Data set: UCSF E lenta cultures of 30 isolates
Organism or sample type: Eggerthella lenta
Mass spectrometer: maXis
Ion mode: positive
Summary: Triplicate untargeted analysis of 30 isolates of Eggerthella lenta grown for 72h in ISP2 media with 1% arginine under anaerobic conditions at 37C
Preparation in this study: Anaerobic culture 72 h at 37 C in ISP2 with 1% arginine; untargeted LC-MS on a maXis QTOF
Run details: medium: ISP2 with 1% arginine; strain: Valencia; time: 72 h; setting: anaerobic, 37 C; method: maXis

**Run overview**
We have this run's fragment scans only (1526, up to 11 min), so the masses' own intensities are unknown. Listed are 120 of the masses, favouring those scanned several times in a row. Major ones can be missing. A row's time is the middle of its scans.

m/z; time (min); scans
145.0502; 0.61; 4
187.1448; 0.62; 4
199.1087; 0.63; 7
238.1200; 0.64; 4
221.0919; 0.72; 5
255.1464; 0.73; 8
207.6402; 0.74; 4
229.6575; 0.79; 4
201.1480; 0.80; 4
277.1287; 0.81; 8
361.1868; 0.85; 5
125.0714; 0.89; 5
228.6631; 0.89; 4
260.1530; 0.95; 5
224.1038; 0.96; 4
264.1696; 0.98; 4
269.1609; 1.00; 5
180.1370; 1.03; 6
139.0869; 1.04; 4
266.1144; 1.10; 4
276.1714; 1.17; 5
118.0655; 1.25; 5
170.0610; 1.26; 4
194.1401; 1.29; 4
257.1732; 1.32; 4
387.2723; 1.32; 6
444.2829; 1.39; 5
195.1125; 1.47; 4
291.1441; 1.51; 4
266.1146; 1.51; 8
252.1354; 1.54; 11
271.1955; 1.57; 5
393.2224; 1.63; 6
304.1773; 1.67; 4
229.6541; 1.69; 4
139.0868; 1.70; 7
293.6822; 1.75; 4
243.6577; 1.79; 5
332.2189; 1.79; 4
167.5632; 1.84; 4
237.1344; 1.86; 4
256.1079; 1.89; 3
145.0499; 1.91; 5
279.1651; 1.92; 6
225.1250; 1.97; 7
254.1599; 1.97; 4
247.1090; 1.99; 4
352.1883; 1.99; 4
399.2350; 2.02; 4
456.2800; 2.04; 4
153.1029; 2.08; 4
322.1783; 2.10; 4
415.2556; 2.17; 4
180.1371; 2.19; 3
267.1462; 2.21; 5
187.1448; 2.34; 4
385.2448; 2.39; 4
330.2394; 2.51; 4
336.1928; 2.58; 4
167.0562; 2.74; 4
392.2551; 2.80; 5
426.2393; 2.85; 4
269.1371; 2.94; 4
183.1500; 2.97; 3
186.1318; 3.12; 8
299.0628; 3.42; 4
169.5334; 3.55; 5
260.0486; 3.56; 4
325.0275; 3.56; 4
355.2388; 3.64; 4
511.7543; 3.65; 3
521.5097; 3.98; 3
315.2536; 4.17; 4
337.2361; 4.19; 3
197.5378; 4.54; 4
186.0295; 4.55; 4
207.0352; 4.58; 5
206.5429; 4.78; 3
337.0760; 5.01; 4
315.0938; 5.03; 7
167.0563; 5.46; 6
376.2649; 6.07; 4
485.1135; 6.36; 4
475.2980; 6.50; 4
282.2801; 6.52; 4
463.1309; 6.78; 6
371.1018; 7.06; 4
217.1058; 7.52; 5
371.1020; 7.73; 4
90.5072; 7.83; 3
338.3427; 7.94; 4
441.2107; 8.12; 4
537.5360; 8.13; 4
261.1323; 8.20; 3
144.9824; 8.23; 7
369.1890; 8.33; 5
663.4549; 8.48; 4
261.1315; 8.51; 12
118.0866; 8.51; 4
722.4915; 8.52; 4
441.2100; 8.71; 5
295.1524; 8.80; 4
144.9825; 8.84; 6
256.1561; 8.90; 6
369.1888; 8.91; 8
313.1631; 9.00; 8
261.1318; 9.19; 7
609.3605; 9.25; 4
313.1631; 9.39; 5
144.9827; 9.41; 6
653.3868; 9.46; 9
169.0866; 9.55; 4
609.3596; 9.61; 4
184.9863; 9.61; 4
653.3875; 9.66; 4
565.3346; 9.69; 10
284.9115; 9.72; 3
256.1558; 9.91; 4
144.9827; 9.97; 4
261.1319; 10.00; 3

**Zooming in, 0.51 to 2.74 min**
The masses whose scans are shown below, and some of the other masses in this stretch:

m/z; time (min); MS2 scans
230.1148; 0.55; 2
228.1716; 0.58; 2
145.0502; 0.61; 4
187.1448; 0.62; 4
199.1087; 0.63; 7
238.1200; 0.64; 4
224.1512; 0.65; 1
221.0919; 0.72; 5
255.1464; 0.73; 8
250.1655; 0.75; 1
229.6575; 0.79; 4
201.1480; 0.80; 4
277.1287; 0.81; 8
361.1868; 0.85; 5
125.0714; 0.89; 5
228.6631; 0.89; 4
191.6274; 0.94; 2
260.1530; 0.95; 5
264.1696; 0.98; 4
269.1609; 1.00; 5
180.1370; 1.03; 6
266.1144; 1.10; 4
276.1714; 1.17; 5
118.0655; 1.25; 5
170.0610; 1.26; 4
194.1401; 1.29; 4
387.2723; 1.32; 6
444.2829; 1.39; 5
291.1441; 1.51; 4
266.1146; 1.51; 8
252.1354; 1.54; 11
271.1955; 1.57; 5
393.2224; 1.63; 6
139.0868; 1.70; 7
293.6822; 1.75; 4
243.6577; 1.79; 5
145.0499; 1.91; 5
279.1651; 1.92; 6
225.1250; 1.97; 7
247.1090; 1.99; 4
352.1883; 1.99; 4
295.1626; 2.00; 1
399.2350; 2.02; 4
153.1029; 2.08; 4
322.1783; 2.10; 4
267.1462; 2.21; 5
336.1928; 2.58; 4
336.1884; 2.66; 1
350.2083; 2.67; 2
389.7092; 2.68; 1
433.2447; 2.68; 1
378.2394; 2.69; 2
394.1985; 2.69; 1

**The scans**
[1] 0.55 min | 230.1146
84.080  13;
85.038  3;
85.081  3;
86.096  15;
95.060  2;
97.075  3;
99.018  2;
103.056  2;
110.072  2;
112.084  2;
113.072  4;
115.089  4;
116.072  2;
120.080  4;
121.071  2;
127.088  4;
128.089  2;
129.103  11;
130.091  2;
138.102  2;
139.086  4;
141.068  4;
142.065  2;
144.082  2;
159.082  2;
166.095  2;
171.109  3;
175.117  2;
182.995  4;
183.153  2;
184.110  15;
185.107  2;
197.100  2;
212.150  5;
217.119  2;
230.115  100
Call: Ion formula probably C9H16N3O4+. The call may need more than this one scan.

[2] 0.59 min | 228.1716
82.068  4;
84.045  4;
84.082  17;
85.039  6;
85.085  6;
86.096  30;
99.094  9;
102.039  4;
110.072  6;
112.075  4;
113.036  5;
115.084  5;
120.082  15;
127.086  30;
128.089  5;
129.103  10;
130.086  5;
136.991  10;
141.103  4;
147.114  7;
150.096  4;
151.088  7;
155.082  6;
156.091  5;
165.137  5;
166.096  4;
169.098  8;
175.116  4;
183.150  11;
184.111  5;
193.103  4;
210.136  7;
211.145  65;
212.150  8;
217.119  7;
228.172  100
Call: C11H22N3O2+; most likely C11H21N3O2 as [M+H]+. No structure assigned. Confidence 0.75.
Peaks: 84.045 = C4H6NO+ (loss of C7H16N2O); 85.039 = C3H5N2O+ (loss of C8H17NO); 86.096 = C5H12N+ (loss of C6H10N2O2); 110.072 = C5H8N3+ (loss of C6H14O2); 112.075 = C6H10NO+ (loss of C5H12N2O); 127.086 = C6H11N2O+ (loss of C5H11NO); 129.103 = C6H13N2O+ (loss of C5H9NO); 130.086 = C6H12NO2+ (loss of C5H10N2); 141.103 = C7H13N2O+ (loss of C4H9NO); 147.114 = C6H15N2O2+ (loss of C5H7N); 151.088 = C8H11N2O+; 155.082 = C7H11N2O2+ (loss of C4H11N); 169.098 = C8H13N2O2+ (loss of C3H9N); 183.150 = C10H19N2O+ (loss of CH3NO); 210.136 = C11H18N2O2+•; 211.145 = C11H19N2O2+ (loss of NH3); 228.172 = C11H22N3O2+ (precursor)
Candidates for C11H21N3O2 [M+H]+, with the chance of each: 6% CC(C)CC1NC(=O)C(CCCN)NC1=O (in silico); 4% 3-(4-aminobutyl)-6-propan-2-ylpiperazine-2,5-dione, CC(C)C1NC(=O)C(CCCCN)NC1=O (in silico); 90% something else

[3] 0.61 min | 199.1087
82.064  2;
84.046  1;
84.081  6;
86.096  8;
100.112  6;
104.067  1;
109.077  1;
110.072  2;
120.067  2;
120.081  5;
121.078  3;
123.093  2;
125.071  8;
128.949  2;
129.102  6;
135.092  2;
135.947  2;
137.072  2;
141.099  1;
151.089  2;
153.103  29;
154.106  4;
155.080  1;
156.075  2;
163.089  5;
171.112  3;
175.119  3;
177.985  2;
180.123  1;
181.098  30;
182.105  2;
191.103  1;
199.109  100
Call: Ion formula C9H15N2O3+; adduct and structure open. Confidence 0.99.
Peaks: 84.081 = C5H10N+ (loss of C4H5NO3); 100.112 = C6H14N+ (loss of C3HNO3); 109.077 = C6H9N2+ (loss of C3H6O3); 120.067 = C4H10NO3+ (loss of C5H5N); 120.081 = C8H10N+ (loss of CH5NO3); 123.093 = C7H11N2+ (loss of C2H4O3); 125.071 = C6H9N2O+ (loss of C3H6O2); 129.102 = C6H13N2O+ (loss of C3H2O2); 135.092 = C8H11N2+ (loss of CH2O2 + H2O); 137.072 = C7H9N2O+ (loss of C2H6O2); 153.103 = C8H13N2O+ (loss of CH2O2); 171.112 = C8H15N2O2+ (loss of CO); 181.098 = C9H13N2O2+ (loss of H2O); 199.109 = C9H15N2O3+ (precursor)

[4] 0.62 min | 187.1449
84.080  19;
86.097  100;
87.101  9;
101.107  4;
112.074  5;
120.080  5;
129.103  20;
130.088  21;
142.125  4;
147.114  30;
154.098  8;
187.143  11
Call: Ion formula C9H19N2O2+; adduct and structure open. Confidence 0.97.
Peaks: 84.080 = C5H10N+ (loss of C4H9NO2); 86.097 = C5H12N+ (loss of C4H7NO2); 101.107 = C5H13N2+ (loss of C4H6O2); 120.080 = C8H10N+; 129.103 = C6H13N2O+ (loss of C3H6O); 147.114 = C6H15N2O2+ (loss of C3H4); 187.143 = C9H19N2O2+ (precursor)

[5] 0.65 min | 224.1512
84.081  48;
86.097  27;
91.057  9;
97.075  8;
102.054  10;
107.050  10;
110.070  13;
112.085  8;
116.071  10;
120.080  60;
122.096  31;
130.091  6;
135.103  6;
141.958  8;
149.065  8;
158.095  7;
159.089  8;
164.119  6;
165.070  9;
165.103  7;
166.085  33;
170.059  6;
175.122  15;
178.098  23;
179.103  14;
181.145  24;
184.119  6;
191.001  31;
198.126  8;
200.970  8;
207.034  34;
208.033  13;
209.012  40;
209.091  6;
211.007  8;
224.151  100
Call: Losses from the precursor: HNCO to 181.145. Fragments with one fitting formula: 97.075 C5H9N2+, 86.097 C5H12N+. Commonly read as 86.097 (leucine or isoleucine immonium), though other structures fit.

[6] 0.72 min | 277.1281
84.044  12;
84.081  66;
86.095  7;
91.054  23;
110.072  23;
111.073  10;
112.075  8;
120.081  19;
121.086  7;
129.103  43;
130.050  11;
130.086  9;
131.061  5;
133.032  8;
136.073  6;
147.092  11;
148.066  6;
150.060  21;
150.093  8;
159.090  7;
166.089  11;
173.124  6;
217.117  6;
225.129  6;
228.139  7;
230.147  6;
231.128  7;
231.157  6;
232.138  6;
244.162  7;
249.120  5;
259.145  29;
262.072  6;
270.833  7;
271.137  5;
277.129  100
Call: Ion formula probably C11H18N4NaO3+. Another ion of the same compound would help confirm this. Confidence 0.88.
Peaks: 84.044 = C4H6NO+ (loss of C7H12N3NaO2); 84.081 = C5H10N+ (loss of C6H8N3NaO3); 91.054 = C7H7+ (loss of C4H11N4NaO3); 110.072 = C5H8N3+ (loss of C6H10NNaO3); 112.075 = C6H10NO+ (loss of C5H8N3NaO2); 120.081 = C8H10N+ (loss of C3H8N3NaO3); 129.103 = C6H13N2O+ (loss of C5H5N2NaO2); 130.050 = C5H8NO3+ (loss of C6H10N3Na); 130.086 = C6H12NO2+ (loss of C5H6N3NaO); 131.061 = C8H7N2+; 147.092 = C9H11N2+ (loss of C2H7N2NaO3); 159.090 = C8H12N2Na+ (loss of C3H6N2O3); 277.129 = C11H18N4NaO3+ (precursor)

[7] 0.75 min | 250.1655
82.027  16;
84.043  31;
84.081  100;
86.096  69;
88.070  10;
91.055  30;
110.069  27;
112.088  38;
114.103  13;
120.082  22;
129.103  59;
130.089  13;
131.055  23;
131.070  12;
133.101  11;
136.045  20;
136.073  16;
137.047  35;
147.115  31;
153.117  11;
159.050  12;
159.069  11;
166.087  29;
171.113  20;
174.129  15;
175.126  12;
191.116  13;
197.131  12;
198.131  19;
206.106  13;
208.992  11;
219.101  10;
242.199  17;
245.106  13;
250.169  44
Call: Fragments with one fitting formula: 129.103 C6H13N2O+, 86.096 C5H12N+, 84.081 C5H10N+. Commonly read as 86.096 (leucine or isoleucine immonium), 84.081 (lysine or pipecolate immonium), though other structures fit.

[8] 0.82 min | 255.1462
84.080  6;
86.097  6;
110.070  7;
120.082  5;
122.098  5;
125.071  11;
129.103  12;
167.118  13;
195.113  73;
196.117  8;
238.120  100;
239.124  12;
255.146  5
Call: Best formula C11H18N4O3 as [M+H]+; not identified further.
Peaks: 84.080 = C5H10N+ (loss of C6H9N3O3); 86.097 = C5H12N+ (loss of C6H7N3O3); 120.082 = C8H10N+ (loss of C3H9N3O3); 125.071 = C6H9N2O+ (loss of C5H10N2O2); 129.103 = C6H13N2O+ (loss of C5H6N2O2); 167.118 = C9H15N2O+ (loss of C2H4N2O2); 195.113 = C10H15N2O2+ (loss of CH4N2O); 238.120 = C11H16N3O3+ (loss of NH3); 255.146 = C11H19N4O3+ (precursor)

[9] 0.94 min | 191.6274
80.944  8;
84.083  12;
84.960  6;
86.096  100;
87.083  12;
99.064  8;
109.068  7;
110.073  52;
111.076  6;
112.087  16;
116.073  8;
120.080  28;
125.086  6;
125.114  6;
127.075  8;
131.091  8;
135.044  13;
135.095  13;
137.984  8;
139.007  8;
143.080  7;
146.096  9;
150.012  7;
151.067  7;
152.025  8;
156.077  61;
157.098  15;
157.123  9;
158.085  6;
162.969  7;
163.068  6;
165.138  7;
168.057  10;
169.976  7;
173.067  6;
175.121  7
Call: No confident match or formula.

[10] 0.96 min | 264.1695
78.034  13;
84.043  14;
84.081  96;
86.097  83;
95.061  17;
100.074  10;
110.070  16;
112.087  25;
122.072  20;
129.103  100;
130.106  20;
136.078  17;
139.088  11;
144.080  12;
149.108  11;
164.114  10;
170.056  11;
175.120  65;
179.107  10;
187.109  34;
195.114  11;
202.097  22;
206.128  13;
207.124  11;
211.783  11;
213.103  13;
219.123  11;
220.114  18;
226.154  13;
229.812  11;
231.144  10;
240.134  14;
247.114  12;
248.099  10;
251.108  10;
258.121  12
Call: Ion formula C12H23N3NaO2+; adduct and structure open. Another ion of the same compound would help confirm this. Confidence 0.91.
Peaks: 78.034 = C5H4N+; 84.043 = C2H7NNaO+ (loss of C10H16N2O); 84.081 = C5H10N+ (loss of C7H13N2NaO2); 86.097 = C5H12N+ (loss of C7H11N2NaO2); 95.061 = C5H7N2+ (loss of C7H16NNaO2); 112.087 = C5H10N3+ (loss of C7H13NaO2); 122.072 = C6H8N3+; 129.103 = C6H13N2O+ (loss of C6H10NNaO); 144.080 = C10H10N+; 149.108 = C9H13N2+; 175.120 = C9H16N2Na+ (loss of C3H7NO2); 179.107 = C11H15O2+; 187.109 = C11H16NaO+ (loss of CH7N3O); 195.114 = C10H15N2O2+; 206.128 = C9H17N3NaO+ (loss of C3H6O)

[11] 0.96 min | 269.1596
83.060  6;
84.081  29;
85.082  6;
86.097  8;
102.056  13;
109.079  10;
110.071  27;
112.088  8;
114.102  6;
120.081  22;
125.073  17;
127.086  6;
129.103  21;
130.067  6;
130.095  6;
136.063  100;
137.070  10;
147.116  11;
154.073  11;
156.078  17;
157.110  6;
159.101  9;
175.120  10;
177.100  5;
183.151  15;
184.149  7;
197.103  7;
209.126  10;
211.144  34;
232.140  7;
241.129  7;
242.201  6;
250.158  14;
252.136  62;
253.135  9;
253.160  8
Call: Fragments with one fitting formula: 129.103 C6H13N2O+, 120.081 C8H10N+, 114.102 C5H12N3+, 102.056 C4H8NO2+, 86.097 C5H12N+, 84.081 C5H10N+, 83.060 C4H7N2+. Commonly read as 120.081 (phenylalanine immonium), 84.081 (lysine or pipecolate immonium), though other structures fit.

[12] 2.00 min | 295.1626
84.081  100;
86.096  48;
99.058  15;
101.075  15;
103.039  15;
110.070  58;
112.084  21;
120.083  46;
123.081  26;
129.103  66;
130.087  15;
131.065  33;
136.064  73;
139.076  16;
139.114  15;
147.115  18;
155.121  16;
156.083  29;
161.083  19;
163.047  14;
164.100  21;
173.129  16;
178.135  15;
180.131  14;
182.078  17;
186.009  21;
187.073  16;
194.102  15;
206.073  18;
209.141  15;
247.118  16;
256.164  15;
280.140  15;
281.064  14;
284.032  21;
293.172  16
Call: Fragments with one fitting formula: 130.087 C6H12NO2+, 129.103 C6H13N2O+, 123.081 C8H11O+, 103.039 C4H7O3+, 86.096 C5H12N+, 84.081 C5H10N+. Commonly read as 86.096 (leucine or isoleucine immonium), 84.081 (lysine or pipecolate immonium), though other structures fit.

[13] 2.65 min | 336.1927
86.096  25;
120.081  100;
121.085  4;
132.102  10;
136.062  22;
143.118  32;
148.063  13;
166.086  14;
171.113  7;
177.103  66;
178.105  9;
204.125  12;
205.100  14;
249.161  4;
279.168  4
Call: Tentatively Gly-Leu-Phe, CC(C)CC(NC(=O)CN)C(=O)NC(Cc1ccccc1)C(=O)O or a related isomer (C17H25N3O4, [M+H]+). Confidence 0.51.
Peaks: 86.096 = C5H12N+; 120.081 = C8H10N+; 132.102 = C6H14NO2+; 136.062 = C7H8N2O+•; 143.118 = C7H15N2O+ (loss of C10H11NO3); 148.063 = C8H8N2O+•; 166.086 = C9H12NO2+ (loss of C8H14N2O2); 171.113 = C8H15N2O2+ (loss of C9H11NO2); 177.103 = C10H13N2O+ (loss of C7H13NO3); 204.125 = C12H16N2O+•; 249.161 = C14H21N2O2+ (loss of C3H5NO2)
Candidates for C17H25N3O4 [M+H]+, with the chance of each: 29% Gly-Leu-Phe, CC(C)CC(NC(=O)CN)C(=O)NC(Cc1ccccc1)C(=O)O; 5% Gly-Phe-Leu, CC(C)CC(NC(=O)C(Cc1ccccc1)NC(=O)CN)C(=O)O; 5% Gly-Phe-Ile, CCC(C)C(NC(=O)C(Cc1ccccc1)NC(=O)CN)C(=O)O; 5% Gly-Ile-Phe, CCC(C)C(NC(=O)CN)C(=O)NC(Cc1ccccc1)C(=O)O; 56% something else

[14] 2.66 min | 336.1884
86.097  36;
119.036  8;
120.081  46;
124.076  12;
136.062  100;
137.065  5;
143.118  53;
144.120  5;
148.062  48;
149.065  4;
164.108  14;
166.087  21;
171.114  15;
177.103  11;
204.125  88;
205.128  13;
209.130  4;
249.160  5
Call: Fragments with one fitting formula: 164.108 C10H14NO+, 143.118 C7H15N2O+, 124.076 C7H10NO+, 120.081 C8H10N+, 86.097 C5H12N+. Commonly read as 120.081 (phenylalanine immonium), 86.097 (leucine or isoleucine immonium), though other structures fit. Ranked ion formulas (unconfirmed): C12H26N5O6+ 0.15.

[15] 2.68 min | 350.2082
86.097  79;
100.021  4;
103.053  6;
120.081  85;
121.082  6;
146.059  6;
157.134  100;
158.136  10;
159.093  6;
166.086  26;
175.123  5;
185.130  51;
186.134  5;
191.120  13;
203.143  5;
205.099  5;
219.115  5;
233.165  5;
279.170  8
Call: Tentatively Ala-Leu-Phe, CC(C)CC(NC(=O)C(C)N)C(=O)NC(Cc1ccccc1)C(=O)O or a related isomer (C18H27N3O4, [M+H]+). Confidence 0.53. Class: Polypeptides.
Peaks: 86.097 = C5H12N+; 120.081 = C8H10N+; 157.134 = C8H17N2O+ (loss of C10H11NO3); 159.093 = C10H11N2+ (loss of C8H17NO4); 166.086 = C9H12NO2+ (loss of C9H16N2O2); 175.123 = C11H15N2+ (loss of C7H13NO4); 203.143 = C14H19O+ (loss of C4H9N3O3); 219.115 = C12H15N2O2+ (loss of C6H13NO2); 233.165 = C14H21N2O+ (loss of C4H7NO3); 279.170 = C15H23N2O3+ (loss of C3H5NO)
Candidates for C18H27N3O4 [M+H]+, with the chance of each: 40% Ala-Leu-Phe, CC(C)CC(NC(=O)C(C)N)C(=O)NC(Cc1ccccc1)C(=O)O; 4% Ala-Ile-Phe, CCC(C)C(NC(=O)C(C)N)C(=O)NC(Cc1ccccc1)C(=O)O; 3% Ala-Phe-Leu, CC(C)CC(NC(=O)C(Cc1ccccc1)NC(=O)C(C)N)C(=O)O; 53% something else

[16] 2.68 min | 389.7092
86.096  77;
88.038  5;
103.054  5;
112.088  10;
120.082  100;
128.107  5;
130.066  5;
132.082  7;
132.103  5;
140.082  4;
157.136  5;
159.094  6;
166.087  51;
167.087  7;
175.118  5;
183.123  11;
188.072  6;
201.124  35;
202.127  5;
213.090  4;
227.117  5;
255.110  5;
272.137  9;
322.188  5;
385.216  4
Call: Fragments with one fitting formula: 132.103 C6H14NO2+, 130.066 C9H8N+, 120.082 C8H10N+, 88.038 C3H6NO2+, 86.096 C5H12N+. Commonly read as 120.082 (phenylalanine immonium), 86.096 (leucine or isoleucine immonium), though other structures fit.

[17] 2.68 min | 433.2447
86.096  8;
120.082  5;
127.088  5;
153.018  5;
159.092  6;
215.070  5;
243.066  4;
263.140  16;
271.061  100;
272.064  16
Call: C22H33N4O5+; most likely C22H32N4O5 as [M+H]+. No structure assigned. Some main peaks are unassigned, so the spectrum may be mixed.

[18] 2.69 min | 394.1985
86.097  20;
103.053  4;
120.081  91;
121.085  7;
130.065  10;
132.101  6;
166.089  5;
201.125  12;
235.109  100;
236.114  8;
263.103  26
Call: C19H28N3O6+; most likely C19H27N3O6 as [M+H]+. No structure assigned. Confidence 0.97.
Peaks: 86.097 = C5H12N+; 103.053 = C8H7+; 120.081 = C8H10N+; 130.065 = C9H8N+; 201.125 = C9H17N2O3+ (loss of C10H11NO3); 235.109 = C12H15N2O3+ (loss of C7H13NO3); 263.103 = C13H15N2O4+ (loss of C6H13NO2)
Candidates for C19H27N3O6 [M+H]+, with the chance of each: 11% Asp-Phe-Leu, CC(C)CC(NC(=O)C(Cc1ccccc1)NC(=O)C(N)CC(=O)O)C(=O)O; 8% Asp-Phe-Ile, CCC(C)C(NC(=O)C(Cc1ccccc1)NC(=O)C(N)CC(=O)O)C(=O)O; 81% something else

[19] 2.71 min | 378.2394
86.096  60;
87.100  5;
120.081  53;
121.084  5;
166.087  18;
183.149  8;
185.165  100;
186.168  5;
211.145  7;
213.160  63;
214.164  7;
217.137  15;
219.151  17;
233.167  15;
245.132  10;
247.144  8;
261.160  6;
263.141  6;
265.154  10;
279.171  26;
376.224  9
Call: Tentatively Val-Leu-Phe, CC(C)CC(NC(=O)C(N)C(C)C)C(=O)NC(Cc1ccccc1)C(=O)O or a related isomer (C20H31N3O4, [M+H]+). Confidence 0.51.
Peaks: 86.096 = C5H12N+; 120.081 = C8H10N+; 166.087 = C9H12NO2+; 183.149 = C10H19N2O+ (loss of C10H13NO3); 185.165 = C10H21N2O+ (loss of C10H11NO3); 211.145 = C11H19N2O2+ (loss of C9H13NO2); 213.160 = C11H21N2O2+ (loss of C9H11NO2); 233.167 = C14H21N2O+ (loss of C6H11NO3); 245.132 = C19H17+; 247.144 = C14H19N2O2+ (loss of C6H13NO2); 261.160 = C15H21N2O2+ (loss of C5H11NO2); 263.141 = C14H19N2O3+ (loss of C6H13NO); 265.154 = C14H21N2O3+ (loss of C6H11NO); 279.171 = C15H23N2O3+ (loss of C5H9NO)

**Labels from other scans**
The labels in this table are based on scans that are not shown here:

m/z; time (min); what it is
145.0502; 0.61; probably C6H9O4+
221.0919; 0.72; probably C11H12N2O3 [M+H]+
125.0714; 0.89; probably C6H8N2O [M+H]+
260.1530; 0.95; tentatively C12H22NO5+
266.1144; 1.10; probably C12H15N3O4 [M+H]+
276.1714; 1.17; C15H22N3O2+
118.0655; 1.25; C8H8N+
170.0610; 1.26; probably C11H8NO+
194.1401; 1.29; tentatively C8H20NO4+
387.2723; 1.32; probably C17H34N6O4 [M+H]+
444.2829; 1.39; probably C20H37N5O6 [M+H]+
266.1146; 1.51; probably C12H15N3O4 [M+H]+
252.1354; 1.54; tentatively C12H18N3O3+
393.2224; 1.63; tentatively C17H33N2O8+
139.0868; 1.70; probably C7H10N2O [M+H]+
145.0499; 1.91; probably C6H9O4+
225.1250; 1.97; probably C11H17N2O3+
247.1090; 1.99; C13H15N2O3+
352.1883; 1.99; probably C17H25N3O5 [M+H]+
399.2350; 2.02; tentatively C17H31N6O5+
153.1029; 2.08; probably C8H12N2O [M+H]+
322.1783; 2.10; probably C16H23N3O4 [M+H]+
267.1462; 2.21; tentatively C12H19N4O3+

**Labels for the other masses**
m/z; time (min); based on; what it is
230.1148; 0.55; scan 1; tentatively C9H16N3O4+
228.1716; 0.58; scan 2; probably C11H21N3O2 [M+H]+
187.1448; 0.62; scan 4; C9H19N2O2+
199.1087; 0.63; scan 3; C9H15N2O3+
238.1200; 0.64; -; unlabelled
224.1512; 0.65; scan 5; unlabelled
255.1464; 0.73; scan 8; probably C11H18N4O3 [M+H]+
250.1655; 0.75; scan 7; unlabelled
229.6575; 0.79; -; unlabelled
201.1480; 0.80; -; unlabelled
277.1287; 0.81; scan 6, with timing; probably [M+Na]+ of the molecule that gives 255.1464 (C11H18N4O3)
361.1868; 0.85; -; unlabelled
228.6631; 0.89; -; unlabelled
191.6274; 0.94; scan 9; unlabelled
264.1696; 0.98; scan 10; probably C12H23N3NaO2+
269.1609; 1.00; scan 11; unlabelled
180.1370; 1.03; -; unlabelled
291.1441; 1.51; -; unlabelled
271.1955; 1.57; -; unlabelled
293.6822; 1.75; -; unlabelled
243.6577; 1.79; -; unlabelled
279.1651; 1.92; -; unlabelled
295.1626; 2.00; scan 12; unlabelled
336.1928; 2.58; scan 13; tentatively Gly-Leu-Phe or an isomer, C17H25N3O4 [M+H]+
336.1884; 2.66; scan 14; unlabelled
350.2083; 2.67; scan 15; tentatively Ala-Leu-Phe or an isomer, C18H27N3O4 [M+H]+
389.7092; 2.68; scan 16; unlabelled
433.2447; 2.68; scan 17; probably C22H32N4O5 [M+H]+ (the spectrum may be mixed)
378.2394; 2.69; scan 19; tentatively Val-Leu-Phe or an isomer, C20H31N3O4 [M+H]+
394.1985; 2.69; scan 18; probably C19H27N3O6 [M+H]+

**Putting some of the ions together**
- At 0.73 min, 2 masses probably come from one molecule, C11H18N4O3: 255.1464 [M+H]+ and 277.1287 [M+Na]+.